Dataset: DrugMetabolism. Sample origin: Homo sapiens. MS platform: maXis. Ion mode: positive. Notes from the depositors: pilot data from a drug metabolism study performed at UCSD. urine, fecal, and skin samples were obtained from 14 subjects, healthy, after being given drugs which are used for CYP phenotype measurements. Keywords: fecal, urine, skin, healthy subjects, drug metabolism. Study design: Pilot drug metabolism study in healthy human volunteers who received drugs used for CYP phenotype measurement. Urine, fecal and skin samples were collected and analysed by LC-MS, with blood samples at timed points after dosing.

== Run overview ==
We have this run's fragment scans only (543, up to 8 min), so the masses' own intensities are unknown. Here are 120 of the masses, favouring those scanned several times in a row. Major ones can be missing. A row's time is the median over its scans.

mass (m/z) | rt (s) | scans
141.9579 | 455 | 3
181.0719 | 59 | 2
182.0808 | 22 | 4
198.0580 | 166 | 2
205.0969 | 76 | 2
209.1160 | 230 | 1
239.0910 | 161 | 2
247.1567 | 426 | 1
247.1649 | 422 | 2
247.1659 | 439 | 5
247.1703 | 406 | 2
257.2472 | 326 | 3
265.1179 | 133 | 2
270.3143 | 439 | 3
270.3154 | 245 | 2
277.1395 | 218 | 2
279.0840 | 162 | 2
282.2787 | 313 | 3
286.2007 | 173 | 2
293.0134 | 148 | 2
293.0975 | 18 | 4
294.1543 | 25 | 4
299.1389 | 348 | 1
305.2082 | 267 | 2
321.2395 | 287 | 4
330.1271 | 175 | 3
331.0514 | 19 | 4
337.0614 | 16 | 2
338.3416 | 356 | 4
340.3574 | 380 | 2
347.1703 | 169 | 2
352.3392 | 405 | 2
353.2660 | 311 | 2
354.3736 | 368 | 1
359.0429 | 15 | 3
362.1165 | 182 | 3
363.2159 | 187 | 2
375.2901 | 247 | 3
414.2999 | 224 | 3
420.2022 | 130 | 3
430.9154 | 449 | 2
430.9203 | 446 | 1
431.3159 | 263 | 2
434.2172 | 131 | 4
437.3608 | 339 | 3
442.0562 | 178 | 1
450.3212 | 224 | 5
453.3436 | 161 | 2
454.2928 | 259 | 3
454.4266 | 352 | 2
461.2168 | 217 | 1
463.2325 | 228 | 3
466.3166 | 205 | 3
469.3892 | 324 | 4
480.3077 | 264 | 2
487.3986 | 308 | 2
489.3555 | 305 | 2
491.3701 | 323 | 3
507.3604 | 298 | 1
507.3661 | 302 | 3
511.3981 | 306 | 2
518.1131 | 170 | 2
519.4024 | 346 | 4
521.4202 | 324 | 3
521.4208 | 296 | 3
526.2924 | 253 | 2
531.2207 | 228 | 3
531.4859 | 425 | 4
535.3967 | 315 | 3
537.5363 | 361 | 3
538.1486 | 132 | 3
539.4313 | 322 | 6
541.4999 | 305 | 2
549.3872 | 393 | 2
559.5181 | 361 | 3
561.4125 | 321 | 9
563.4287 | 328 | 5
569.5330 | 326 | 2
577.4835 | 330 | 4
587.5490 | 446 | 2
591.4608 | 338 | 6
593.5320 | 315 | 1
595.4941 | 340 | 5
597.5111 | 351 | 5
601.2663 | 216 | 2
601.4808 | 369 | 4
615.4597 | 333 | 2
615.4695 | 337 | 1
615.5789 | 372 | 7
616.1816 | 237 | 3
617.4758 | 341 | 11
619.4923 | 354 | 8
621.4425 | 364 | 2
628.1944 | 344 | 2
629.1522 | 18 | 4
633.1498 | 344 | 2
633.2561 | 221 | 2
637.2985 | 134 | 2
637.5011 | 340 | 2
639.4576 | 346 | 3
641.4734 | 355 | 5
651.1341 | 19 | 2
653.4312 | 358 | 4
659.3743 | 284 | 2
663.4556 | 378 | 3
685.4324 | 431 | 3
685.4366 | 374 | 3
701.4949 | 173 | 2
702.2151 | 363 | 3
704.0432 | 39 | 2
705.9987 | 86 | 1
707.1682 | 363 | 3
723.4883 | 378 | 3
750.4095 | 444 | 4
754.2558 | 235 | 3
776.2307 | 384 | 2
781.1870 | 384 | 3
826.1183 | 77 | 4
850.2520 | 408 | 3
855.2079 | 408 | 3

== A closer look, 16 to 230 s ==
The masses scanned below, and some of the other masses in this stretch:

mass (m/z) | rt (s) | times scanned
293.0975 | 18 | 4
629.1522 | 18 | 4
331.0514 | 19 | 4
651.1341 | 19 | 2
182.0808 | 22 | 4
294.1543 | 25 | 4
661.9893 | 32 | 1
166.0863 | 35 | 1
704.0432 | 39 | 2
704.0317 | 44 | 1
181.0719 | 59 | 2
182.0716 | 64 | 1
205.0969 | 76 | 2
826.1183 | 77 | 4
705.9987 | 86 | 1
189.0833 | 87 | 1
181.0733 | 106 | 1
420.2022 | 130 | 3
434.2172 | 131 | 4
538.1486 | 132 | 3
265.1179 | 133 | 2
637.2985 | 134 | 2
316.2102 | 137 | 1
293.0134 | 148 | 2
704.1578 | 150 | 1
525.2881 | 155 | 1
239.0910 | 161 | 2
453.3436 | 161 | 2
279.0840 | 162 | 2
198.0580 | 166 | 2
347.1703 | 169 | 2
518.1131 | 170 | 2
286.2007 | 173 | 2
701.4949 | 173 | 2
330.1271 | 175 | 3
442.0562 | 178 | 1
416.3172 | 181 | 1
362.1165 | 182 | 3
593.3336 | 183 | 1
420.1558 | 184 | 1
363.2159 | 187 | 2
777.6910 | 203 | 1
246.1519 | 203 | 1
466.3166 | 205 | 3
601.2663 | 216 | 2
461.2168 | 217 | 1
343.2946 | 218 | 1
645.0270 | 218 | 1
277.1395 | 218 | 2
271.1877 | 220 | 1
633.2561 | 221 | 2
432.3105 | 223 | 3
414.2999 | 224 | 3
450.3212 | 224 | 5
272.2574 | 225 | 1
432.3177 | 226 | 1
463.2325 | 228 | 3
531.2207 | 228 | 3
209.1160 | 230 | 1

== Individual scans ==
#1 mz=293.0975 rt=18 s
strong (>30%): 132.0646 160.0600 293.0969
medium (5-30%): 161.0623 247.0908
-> EDTA, O=C(O)CN(CCN(CC(=O)O)CC(=O)O)CC(=O)O; C10H16N2O8, [M+H]+. No standard was run. (p = 0.94). Class: Carboxylic acids and derivatives.
Annotated peaks: m/z 132.0646 C5H10NO3+; m/z 160.0600 C6H10NO4+; m/z 247.0908 C9H15N2O6+; m/z 293.0969 C10H17N2O8+ precursor
Chance of each structure for C10H16N2O8 [M+H]+: EDTA, O=C(O)CN(CCN(CC(=O)O)CC(=O)O)CC(=O)O: 0.94; other: 0.06

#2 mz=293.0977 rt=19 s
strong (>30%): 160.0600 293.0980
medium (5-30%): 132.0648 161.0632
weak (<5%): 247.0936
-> EDTA, C10H16N2O8, [M+H]+, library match (level 2). SMILES O=C(O)CN(CCN(CC(=O)O)CC(=O)O)CC(=O)O.
Annotated peaks: m/z 132.0648 C5H10NO3+; m/z 160.0600 C6H10NO4+; m/z 247.0936 C9H15N2O6+; m/z 293.0980 C10H17N2O8+ precursor

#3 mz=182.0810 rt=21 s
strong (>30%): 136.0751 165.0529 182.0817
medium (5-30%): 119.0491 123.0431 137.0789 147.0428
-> Tyrosine, C9H11NO3, [M+H]+, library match (level 2). SMILES NC(Cc1ccc(O)cc1)C(=O)O Stereochemistry is not determined.
Annotated peaks: m/z 119.0491 C8H7O+; m/z 123.0431 C7H7O2+; m/z 136.0751 C8H10NO+; m/z 147.0428 C9H7O2+; m/z 165.0529 C9H9O3+; m/z 182.0817 C9H12NO3+ precursor

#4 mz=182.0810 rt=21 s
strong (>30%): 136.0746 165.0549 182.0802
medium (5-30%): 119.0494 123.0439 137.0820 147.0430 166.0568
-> Putatively Tyrosine (C9H11NO3, [M+H]+): c1cc(O)ccc1CC(N)C(=O)O. Class: Organic acids and derivatives > Carboxylic acids and derivatives.
Annotated peaks: m/z 119.0494 C8H7O+; m/z 123.0439 C7H7O2+; m/z 136.0746 C8H10NO+; m/z 147.0430 C9H7O2+; m/z 165.0549 C9H9O3+; m/z 182.0802 C9H12NO3+ precursor

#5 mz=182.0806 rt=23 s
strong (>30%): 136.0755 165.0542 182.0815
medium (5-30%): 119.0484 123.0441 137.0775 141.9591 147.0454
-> Tyrosine, C9H11NO3, [M+H]+, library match (level 2). SMILES NC(Cc1ccc(O)cc1)C(=O)O. Compound class: Organic acids and derivatives > Carboxylic acids and derivatives.
Annotated peaks: m/z 119.0484 C8H7O+; m/z 123.0441 C7H7O2+; m/z 136.0755 C8H10NO+; m/z 165.0542 C9H9O3+; m/z 182.0815 C9H12NO3+ precursor

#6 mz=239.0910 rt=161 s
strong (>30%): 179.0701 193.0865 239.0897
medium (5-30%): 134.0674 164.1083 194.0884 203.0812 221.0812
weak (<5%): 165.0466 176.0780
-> Ion C12H15O5+, likely [M+H]+ of C12H14O5; structure open. (p = 0.96).
Annotated peaks: m/z 179.0701 C10H11O3+; m/z 193.0865 C11H13O3+; m/z 221.0812 C12H13O4+; m/z 239.0897 C12H15O5+ precursor
Chance of each structure for C12H14O5 [M+H]+: 3-carboxy-4-methyl-5-propylene-2-furanpropanoic acid, CC=Cc1oc(CCC(=O)O)c(C(=O)O)c1C: 0.35; 3,4-dimethyl-5-carboxyethyl-2-furanacrylic acid, Cc1c(C=CC(=O)O)oc(CCC(=O)O)c1C: 0.14; CC1=CC(=O)C(CC(=O)O)(CC(=O)O)C(C)=C1: 0.04; CC1=CC=C(C)C(CC(=O)O)(CC(=O)O)C1=O: 0.03; other: 0.44

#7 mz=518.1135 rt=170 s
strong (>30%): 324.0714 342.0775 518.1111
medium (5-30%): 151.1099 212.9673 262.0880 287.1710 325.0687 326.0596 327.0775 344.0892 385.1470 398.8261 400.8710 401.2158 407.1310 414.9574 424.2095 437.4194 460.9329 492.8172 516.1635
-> Ion formula probably C24H22ClFN3O7+. (p = 0.56).
Annotated peaks: m/z 385.1470 C22H22FO5+; m/z 518.1111 C24H22ClFN3O7+ precursor
Chance of each structure for C24H21ClFN3O7 [M+H]+: 1-hydroxymidazolam beta-glucuronide, O=C(O)C1OC(OCc2ncc3n2-c2ccc(Cl)cc2C(c2ccccc2F)=NC3)C(O)C(O)C1O: 0.39; 4-hydroxymidazolam beta-glucuronide, Cc1ncc2n1-c1ccc(Cl)cc1C(c1ccccc1F)=NC2OC1OC(C(=O)O)C(O)C(O)C1O: 0.08; O=C(O)C1OC(OCc2cnc3n2-c2ccc(Cl)cc2C(c2ccccc2F)=NC3)C(O)C(O)C1O: 0.03; other: 0.50

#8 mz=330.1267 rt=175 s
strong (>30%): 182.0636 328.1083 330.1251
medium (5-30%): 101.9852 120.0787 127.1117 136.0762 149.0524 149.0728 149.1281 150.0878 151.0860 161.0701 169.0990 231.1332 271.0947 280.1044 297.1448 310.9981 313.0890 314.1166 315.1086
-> [M+H]+ of C17H19N3O2S, probably Ufiprazole, COc1ccc2nc(SCc3ncc(C)c(OC)c3C)[nH]c2c1. (p = 0.80). Class: Benzimidazoles.
Annotated peaks: m/z 120.0787 C8H10N+; m/z 127.1117 C8H15O+; m/z 136.0762 C8H10NO+; m/z 149.0728 C5H13N2OS+; m/z 151.0860 C8H11N2O+; m/z 161.0701 C9H9N2O+; m/z 169.0990 C13H13+; m/z 182.0636 C9H12NOS+; m/z 280.1044 C16H14N3O2+; m/z 330.1251 C17H20N3O2S+ precursor
Chance of each structure for C17H19N3O2S [M+H]+: Ufiprazole, COc1ccc2nc(SCc3ncc(C)c(OC)c3C)[nH]c2c1: 0.80; COc1ccc2[nH]c(SCc3ncc(C)c(OC)c3C)cc2n1: 0.04; COc1ccc2nc(C(S)c3ncc(C)c(OC)c3C)[nH]c2c1: 0.03; other: 0.13

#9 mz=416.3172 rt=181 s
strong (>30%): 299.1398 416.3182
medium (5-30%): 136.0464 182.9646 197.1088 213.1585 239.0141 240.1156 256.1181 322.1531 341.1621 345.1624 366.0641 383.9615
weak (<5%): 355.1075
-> Ion formula probably C26H42NO3+. A better scan would help confirm this.

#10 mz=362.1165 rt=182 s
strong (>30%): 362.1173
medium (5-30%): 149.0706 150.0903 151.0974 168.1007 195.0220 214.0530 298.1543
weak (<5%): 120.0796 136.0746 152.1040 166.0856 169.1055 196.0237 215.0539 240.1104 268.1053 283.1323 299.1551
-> Level 3: C17H19N3O4S | [M+H]+ | Omeprazole sulfone or isomer | COc1ccc2[nH]c(S(=O)(=O)Cc3ncc(C)c(OC)c3C)nc2c1.
Annotated peaks: m/z 120.0796 C8H10N+; m/z 136.0746 C8H10NO+; m/z 149.0706 C8H9N2O+; m/z 150.0903 C9H12NO+; m/z 166.0856 C9H12NO2+; m/z 168.1007 C9H14NO2+; m/z 214.0530 C9H12NO3S+; m/z 298.1543 C17H20N3O2+; m/z 362.1173 C17H20N3O4S+ precursor

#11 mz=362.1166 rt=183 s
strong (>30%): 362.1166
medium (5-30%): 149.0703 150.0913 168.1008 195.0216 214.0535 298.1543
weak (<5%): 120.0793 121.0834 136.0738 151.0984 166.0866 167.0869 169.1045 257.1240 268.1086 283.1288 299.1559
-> [M+H]+ of C17H19N3O4S. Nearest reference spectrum Omeprazole sulfone, COc1ccc2[nH]c(S(=O)(=O)Cc3ncc(C)c(OC)c3C)nc2c1; the fit is partial, so an isomer is as likely. Compound class: Organoheterocyclic compounds > Benzimidazoles.
Annotated peaks: m/z 120.0793 C8H10N+; m/z 136.0738 C8H10NO+; m/z 149.0703 C8H9N2O+; m/z 150.0913 C9H12NO+; m/z 166.0866 C9H12NO2+; m/z 167.0869 C10H15S+; m/z 168.1008 C9H14NO2+; m/z 214.0535 C9H12NO3S+; m/z 298.1543 C17H20N3O2+; m/z 362.1166 C17H20N3O4S+ precursor

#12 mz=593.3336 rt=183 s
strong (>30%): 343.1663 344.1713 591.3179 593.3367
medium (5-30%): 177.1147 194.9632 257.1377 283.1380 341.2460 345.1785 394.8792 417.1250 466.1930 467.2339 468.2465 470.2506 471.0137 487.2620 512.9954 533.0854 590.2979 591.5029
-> Ion formula probably C33H45N4O6+. (p = 0.56). Class: Tetrapyrroles and derivatives.
Annotated peaks: m/z 283.1380 C12H19N4O4+; m/z 466.1930 C25H28N3O6+; m/z 467.2339 C30H31N2O3+; m/z 468.2465 C26H34N3O5+; m/z 470.2506 C27H36NO6+; m/z 487.2620 C30H35N2O4+; m/z 593.3367 C33H45N4O6+ precursor
Chance of each structure for C33H44N4O6 [M+H]+: Urobilinogen, CCC1=C(C)C(Cc2[nH]c(Cc3[nH]c(CC4NC(=O)C(C)=C4CC)c(C)c3CCC(=O)O)c(CCC(=O)O)c2C)NC1=O: 0.46; other: 0.54

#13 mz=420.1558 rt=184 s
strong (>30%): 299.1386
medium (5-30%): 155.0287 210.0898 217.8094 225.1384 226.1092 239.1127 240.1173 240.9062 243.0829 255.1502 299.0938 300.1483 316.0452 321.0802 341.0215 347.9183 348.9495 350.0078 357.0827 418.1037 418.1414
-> Ion formula probably C20H26N3O5S+. A better scan would help confirm this. (p = 0.77).
Annotated peaks: m/z 225.1384 C15H17N2+; m/z 226.1092 C8H20NO4S+; m/z 243.0829 C15H15OS+; m/z 299.0938 C14H19O5S+; m/z 321.0802 C16H17O5S+

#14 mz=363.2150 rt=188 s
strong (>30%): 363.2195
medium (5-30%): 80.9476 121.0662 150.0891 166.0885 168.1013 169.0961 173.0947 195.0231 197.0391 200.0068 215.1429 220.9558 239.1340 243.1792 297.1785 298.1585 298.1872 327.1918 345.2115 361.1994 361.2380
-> Composition C21H31O5+; not identified further. A better scan would help confirm this.

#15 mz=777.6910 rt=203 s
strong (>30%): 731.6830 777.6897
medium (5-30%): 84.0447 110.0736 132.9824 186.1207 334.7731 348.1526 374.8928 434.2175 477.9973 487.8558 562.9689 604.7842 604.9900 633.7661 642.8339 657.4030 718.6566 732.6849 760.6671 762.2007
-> Ion formula probably C47H94NaO6+. A better scan would help confirm this. Much of the strong signal is not assigned to this ion.

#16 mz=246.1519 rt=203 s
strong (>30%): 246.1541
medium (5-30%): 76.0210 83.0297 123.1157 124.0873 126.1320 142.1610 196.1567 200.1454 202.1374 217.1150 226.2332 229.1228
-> [M+H]+ of C12H23NO2S; best candidate, uncertain: 2-octyl-1,3-thiazolidine-4-carboxylic acid, CCCCCCCCC1NC(C(=O)O)CS1. (p = 0.61). Class: Carboxylic acids and derivatives. A better scan would help confirm this.
Annotated peaks: m/z 76.0210 C2H6NS+; m/z 123.1157 C9H15+; m/z 200.1454 C11H22NS+; m/z 229.1228 C12H21O2S+; m/z 246.1541 C12H24NO2S+ precursor
Chance of each structure for C12H23NO2S [M+H]+: 2-octyl-1,3-thiazolidine-4-carboxylic acid, CCCCCCCCC1NC(C(=O)O)CS1: 0.61; 2-heptyl-2-methyl-1,3-thiazolidine-4-carboxylic acid, CCCCCCCC1(C)NC(C(=O)O)CS1: 0.03; other: 0.36

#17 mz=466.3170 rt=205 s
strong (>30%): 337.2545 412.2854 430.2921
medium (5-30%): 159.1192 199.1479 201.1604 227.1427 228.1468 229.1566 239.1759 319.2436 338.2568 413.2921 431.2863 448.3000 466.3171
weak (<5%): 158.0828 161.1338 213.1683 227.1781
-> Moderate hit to glycocholic acid, CC(CCC(=O)NCC(=O)O)C1CCC2C3C(O)CC4CC(O)CCC4(C)C3CC(O)C12C; C26H43NO6 as [M+H]+. The formula is firmer than the structure.
Annotated peaks: m/z 199.1479 C15H19+; m/z 227.1427 C16H19O+; m/z 227.1781 C17H23+; m/z 229.1566 C16H21O+; m/z 412.2854 C26H38NO3+; m/z 430.2921 C26H40NO4+; m/z 466.3171 C26H44NO6+ precursor

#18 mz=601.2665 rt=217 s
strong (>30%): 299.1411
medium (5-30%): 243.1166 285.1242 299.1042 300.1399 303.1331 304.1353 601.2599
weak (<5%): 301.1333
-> Composition C33H37N4O7+; not identified further. (p = 0.95). Class: Tetrapyrroles and derivatives.
Annotated peaks: m/z 300.1399 C21H18NO+; m/z 301.1333 C20H17N2O+; m/z 303.1331 C16H19N2O4+; m/z 601.2599 C33H37N4O7+ precursor

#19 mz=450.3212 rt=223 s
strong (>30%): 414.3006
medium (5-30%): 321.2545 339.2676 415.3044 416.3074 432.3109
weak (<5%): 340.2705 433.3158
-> [M+H]+ of Glycoursodeoxycholic acid (C26H43NO5); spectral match. CC(CCC(=O)NCC(=O)O)C1CCC2C3C(O)CC4CC(O)CCC4(C)C3CCC12C Could also be Glycohyodeoxycholic acid (CC(CCC(=O)NCC(=O)O)C1CCC2C3CC(O)C4CC(O)CCC4(C)C3CCC12C). Class: Lipids and lipid-like molecules > Steroids and steroid derivatives.
Annotated peaks: m/z 321.2545 C24H33+; m/z 339.2676 C24H35O+; m/z 414.3006 C26H40NO3+; m/z 432.3109 C26H42NO4+

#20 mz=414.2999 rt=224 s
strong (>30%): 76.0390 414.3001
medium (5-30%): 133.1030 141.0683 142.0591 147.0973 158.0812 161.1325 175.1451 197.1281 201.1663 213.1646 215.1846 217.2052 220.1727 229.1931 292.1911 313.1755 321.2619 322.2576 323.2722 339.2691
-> Composition C26H40NO3+; not identified further. (p = 0.96). Class: Steroids and steroid derivatives. Possibly formed in the source.
Annotated peaks: m/z 76.0390 C2H6NO2+; m/z 141.0683 C11H9+; m/z 158.0812 C7H12NO3+; m/z 161.1325 C12H17+; m/z 213.1646 C16H21+; m/z 229.1931 C17H25+; m/z 292.1911 C17H26NO3+; m/z 313.1755 C20H25O3+; m/z 323.2722 C24H35+; m/z 339.2691 C24H35O+; m/z 414.3001 C26H40NO3+ precursor

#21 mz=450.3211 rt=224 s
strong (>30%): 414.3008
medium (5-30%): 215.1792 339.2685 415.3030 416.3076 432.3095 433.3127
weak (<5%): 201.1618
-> C26H43NO5, seen as [M+H]+. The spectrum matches Glycoursodeoxycholic acid, CC(CCC(=O)NCC(=O)O)C1CCC2C3C(O)CC4CC(O)CCC4(C)C3CCC12C (MSI level 2). The isomer Glycohyodeoxycholic acid (CC(CCC(=O)NCC(=O)O)C1CCC2C3CC(O)C4CC(O)CCC4(C)C3CCC12C) fits about as well.
Annotated peaks: m/z 201.1618 C15H21+; m/z 215.1792 C16H23+; m/z 339.2685 C24H35O+; m/z 414.3008 C26H40NO3+; m/z 432.3095 C26H42NO4+

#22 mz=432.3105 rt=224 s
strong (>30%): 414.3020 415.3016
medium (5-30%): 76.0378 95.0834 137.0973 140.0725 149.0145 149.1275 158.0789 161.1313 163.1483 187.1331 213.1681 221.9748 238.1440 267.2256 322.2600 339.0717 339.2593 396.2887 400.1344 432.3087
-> Comes out with scan 19, and the two masses fit one molecule, C26H43NO5, as [M+H]+ there and [M+H-H2O]+ here. That would make the ion C26H42NO4+.
Annotated peaks: m/z 76.0378 C2H6NO2+; m/z 137.0973 C9H13O+; m/z 158.0789 C7H12NO3+; m/z 161.1313 C12H17+; m/z 163.1483 C12H19+; m/z 187.1331 C10H19O3+; m/z 238.1440 C13H20NO3+; m/z 396.2887 C26H38NO2+; m/z 414.3020 C26H40NO3+; m/z 432.3087 C26H42NO4+ precursor

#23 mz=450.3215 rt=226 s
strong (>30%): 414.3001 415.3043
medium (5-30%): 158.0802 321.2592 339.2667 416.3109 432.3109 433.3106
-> Glycoursodeoxycholic acid, CC(CCC(=O)NCC(=O)O)C1CCC2C3C(O)CC4CC(O)CCC4(C)C3CCC12C or a close isomer (C26H43NO5, [M+H]+). (p = 0.98). Class: Steroids and steroid derivatives.
Annotated peaks: m/z 158.0802 C7H12NO3+; m/z 339.2667 C24H35O+; m/z 414.3001 C26H40NO3+; m/z 432.3109 C26H42NO4+

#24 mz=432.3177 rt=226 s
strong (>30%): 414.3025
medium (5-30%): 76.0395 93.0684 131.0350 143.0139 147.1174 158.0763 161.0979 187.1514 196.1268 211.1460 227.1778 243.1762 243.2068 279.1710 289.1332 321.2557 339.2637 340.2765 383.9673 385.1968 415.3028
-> Low-mass fragments fit 76.0395 C2H6NO2+.

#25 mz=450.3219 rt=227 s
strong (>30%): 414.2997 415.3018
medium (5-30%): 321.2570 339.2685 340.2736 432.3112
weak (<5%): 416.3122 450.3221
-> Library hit: Glycoursodeoxycholic acid; C26H43NO5; [M+H]+; C12CCC(C(C)CCC(=O)NCC(=O)O)C1(C)CCC1C2C(O)CC2CC(O)CCC21C. The spectrum does not separate it from Glycohyodeoxycholic acid (CC(CCC(=O)NCC(=O)O)C1CCC2C3CC(O)C4CC(O)CCC4(C)C3CCC12C). Belongs to Lipids and lipid-like molecules > Steroids and steroid derivatives.
Annotated peaks: m/z 321.2570 C24H33+; m/z 339.2685 C24H35O+; m/z 414.2997 C26H40NO3+; m/z 432.3112 C26H42NO4+; m/z 450.3221 C26H44NO5+ precursor

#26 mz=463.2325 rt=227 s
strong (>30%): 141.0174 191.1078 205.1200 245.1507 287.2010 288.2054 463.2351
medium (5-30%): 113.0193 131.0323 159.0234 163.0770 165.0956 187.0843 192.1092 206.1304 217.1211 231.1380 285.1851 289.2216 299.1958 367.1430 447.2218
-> Composition C25H35O8+; not identified further. (p = 0.97).
Annotated peaks: m/z 131.0323 C5H7O4+; m/z 141.0174 C6H5O4+; m/z 191.1078 C12H15O2+; m/z 205.1200 C13H17O2+; m/z 217.1211 C14H17O2+; m/z 231.1380 C15H19O2+; m/z 245.1507 C16H21O2+; m/z 285.1851 C19H25O2+; m/z 287.2010 C19H27O2+; m/z 463.2351 C25H35O8+ precursor

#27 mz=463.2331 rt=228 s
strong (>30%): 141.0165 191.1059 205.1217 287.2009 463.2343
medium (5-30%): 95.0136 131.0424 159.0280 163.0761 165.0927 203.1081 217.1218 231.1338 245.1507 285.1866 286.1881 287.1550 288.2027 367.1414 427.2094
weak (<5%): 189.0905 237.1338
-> Composition C25H35O8+; not identified further. (p = 0.98).
Annotated peaks: m/z 95.0136 C5H3O2+; m/z 141.0165 C6H5O4+; m/z 159.0280 C6H7O5+; m/z 163.0761 C10H11O2+; m/z 189.0905 C12H13O2+; m/z 191.1059 C12H15O2+; m/z 203.1081 C13H15O2+; m/z 205.1217 C13H17O2+; m/z 217.1218 C14H17O2+; m/z 237.1338 C10H21O6+; m/z 245.1507 C16H21O2+; m/z 285.1866 C19H25O2+; m/z 287.2009 C19H27O2+; m/z 367.1414 C18H23O8+; m/z 427.2094 C25H31O6+; m/z 463.2343 C25H35O8+ precursor

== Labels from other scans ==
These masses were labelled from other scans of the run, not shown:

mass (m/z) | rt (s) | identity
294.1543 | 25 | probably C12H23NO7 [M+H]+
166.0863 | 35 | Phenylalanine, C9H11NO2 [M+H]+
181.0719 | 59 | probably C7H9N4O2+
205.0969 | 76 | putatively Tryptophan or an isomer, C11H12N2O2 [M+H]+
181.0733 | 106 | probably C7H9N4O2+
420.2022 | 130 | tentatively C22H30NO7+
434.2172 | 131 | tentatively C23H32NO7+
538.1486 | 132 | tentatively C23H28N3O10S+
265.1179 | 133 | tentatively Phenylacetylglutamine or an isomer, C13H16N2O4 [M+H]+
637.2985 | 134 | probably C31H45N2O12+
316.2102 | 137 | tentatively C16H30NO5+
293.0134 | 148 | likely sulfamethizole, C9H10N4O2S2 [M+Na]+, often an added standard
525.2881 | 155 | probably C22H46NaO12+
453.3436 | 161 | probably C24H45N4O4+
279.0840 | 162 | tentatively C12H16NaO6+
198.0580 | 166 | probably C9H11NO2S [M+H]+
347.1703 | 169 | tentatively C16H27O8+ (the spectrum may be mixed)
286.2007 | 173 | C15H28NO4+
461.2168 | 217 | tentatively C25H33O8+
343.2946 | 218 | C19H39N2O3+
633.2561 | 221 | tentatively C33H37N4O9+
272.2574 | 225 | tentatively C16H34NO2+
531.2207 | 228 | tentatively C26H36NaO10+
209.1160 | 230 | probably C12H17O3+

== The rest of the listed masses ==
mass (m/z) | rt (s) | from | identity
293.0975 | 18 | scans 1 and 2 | EDTA, C10H16N2O8 [M+H]+, usually a lab contaminant
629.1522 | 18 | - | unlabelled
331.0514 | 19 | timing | probably [M+K]+ of the molecule that gives 293.0975 (EDTA), usually a lab contaminant
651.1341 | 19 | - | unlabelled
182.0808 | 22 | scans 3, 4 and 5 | putatively Tyrosine, C9H11NO3 [M+H]+
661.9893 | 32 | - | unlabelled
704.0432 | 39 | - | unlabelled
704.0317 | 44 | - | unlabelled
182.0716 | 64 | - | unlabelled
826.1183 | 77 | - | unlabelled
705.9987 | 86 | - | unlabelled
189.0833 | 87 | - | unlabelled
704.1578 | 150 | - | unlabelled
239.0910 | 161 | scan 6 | probably C12H14O5 [M+H]+
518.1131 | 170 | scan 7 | tentatively C24H22ClFN3O7+
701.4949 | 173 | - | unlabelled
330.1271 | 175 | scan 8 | likely Ufiprazole, C17H19N3O2S [M+H]+
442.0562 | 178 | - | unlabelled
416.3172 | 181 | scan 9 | tentatively C26H42NO3+
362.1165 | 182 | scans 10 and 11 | tentatively Omeprazole sulfone or an isomer, C17H19N3O4S [M+H]+
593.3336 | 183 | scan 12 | tentatively C33H45N4O6+
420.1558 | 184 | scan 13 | tentatively C20H26N3O5S+
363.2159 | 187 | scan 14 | probably C21H31O5+
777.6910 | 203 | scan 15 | tentatively C47H94NaO6+ (the spectrum may be mixed)
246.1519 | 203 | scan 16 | tentatively 2-octyl-1,3-thiazolidine-4-carboxylic acid, C12H23NO2S [M+H]+
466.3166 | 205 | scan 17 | tentatively glycocholic acid or an isomer, C26H43NO6 [M+H]+
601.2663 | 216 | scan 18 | C33H37N4O7+
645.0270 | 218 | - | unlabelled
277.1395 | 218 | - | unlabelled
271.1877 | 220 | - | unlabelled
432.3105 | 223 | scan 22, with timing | probably [M+H-H2O]+ of the molecule that gives 450.3212 (putatively Glycoursodeoxycholic acid or an isomer)
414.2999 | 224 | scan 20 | C26H40NO3+
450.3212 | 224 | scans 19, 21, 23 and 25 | putatively Glycoursodeoxycholic acid or an isomer, C26H43NO5 [M+H]+
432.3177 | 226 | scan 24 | unlabelled
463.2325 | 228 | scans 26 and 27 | C25H35O8+

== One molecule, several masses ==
- At 18 s, 2 masses probably come from one molecule, EDTA (C10H16N2O8), usually a lab contaminant: 293.0975 [M+H]+ and 331.0514 [M+K]+.
- At 224 s, 2 masses probably come from one molecule, putatively Glycoursodeoxycholic acid or an isomer (C26H43NO5): 450.3212 [M+H]+ and 432.3105 [M+H-H2O]+.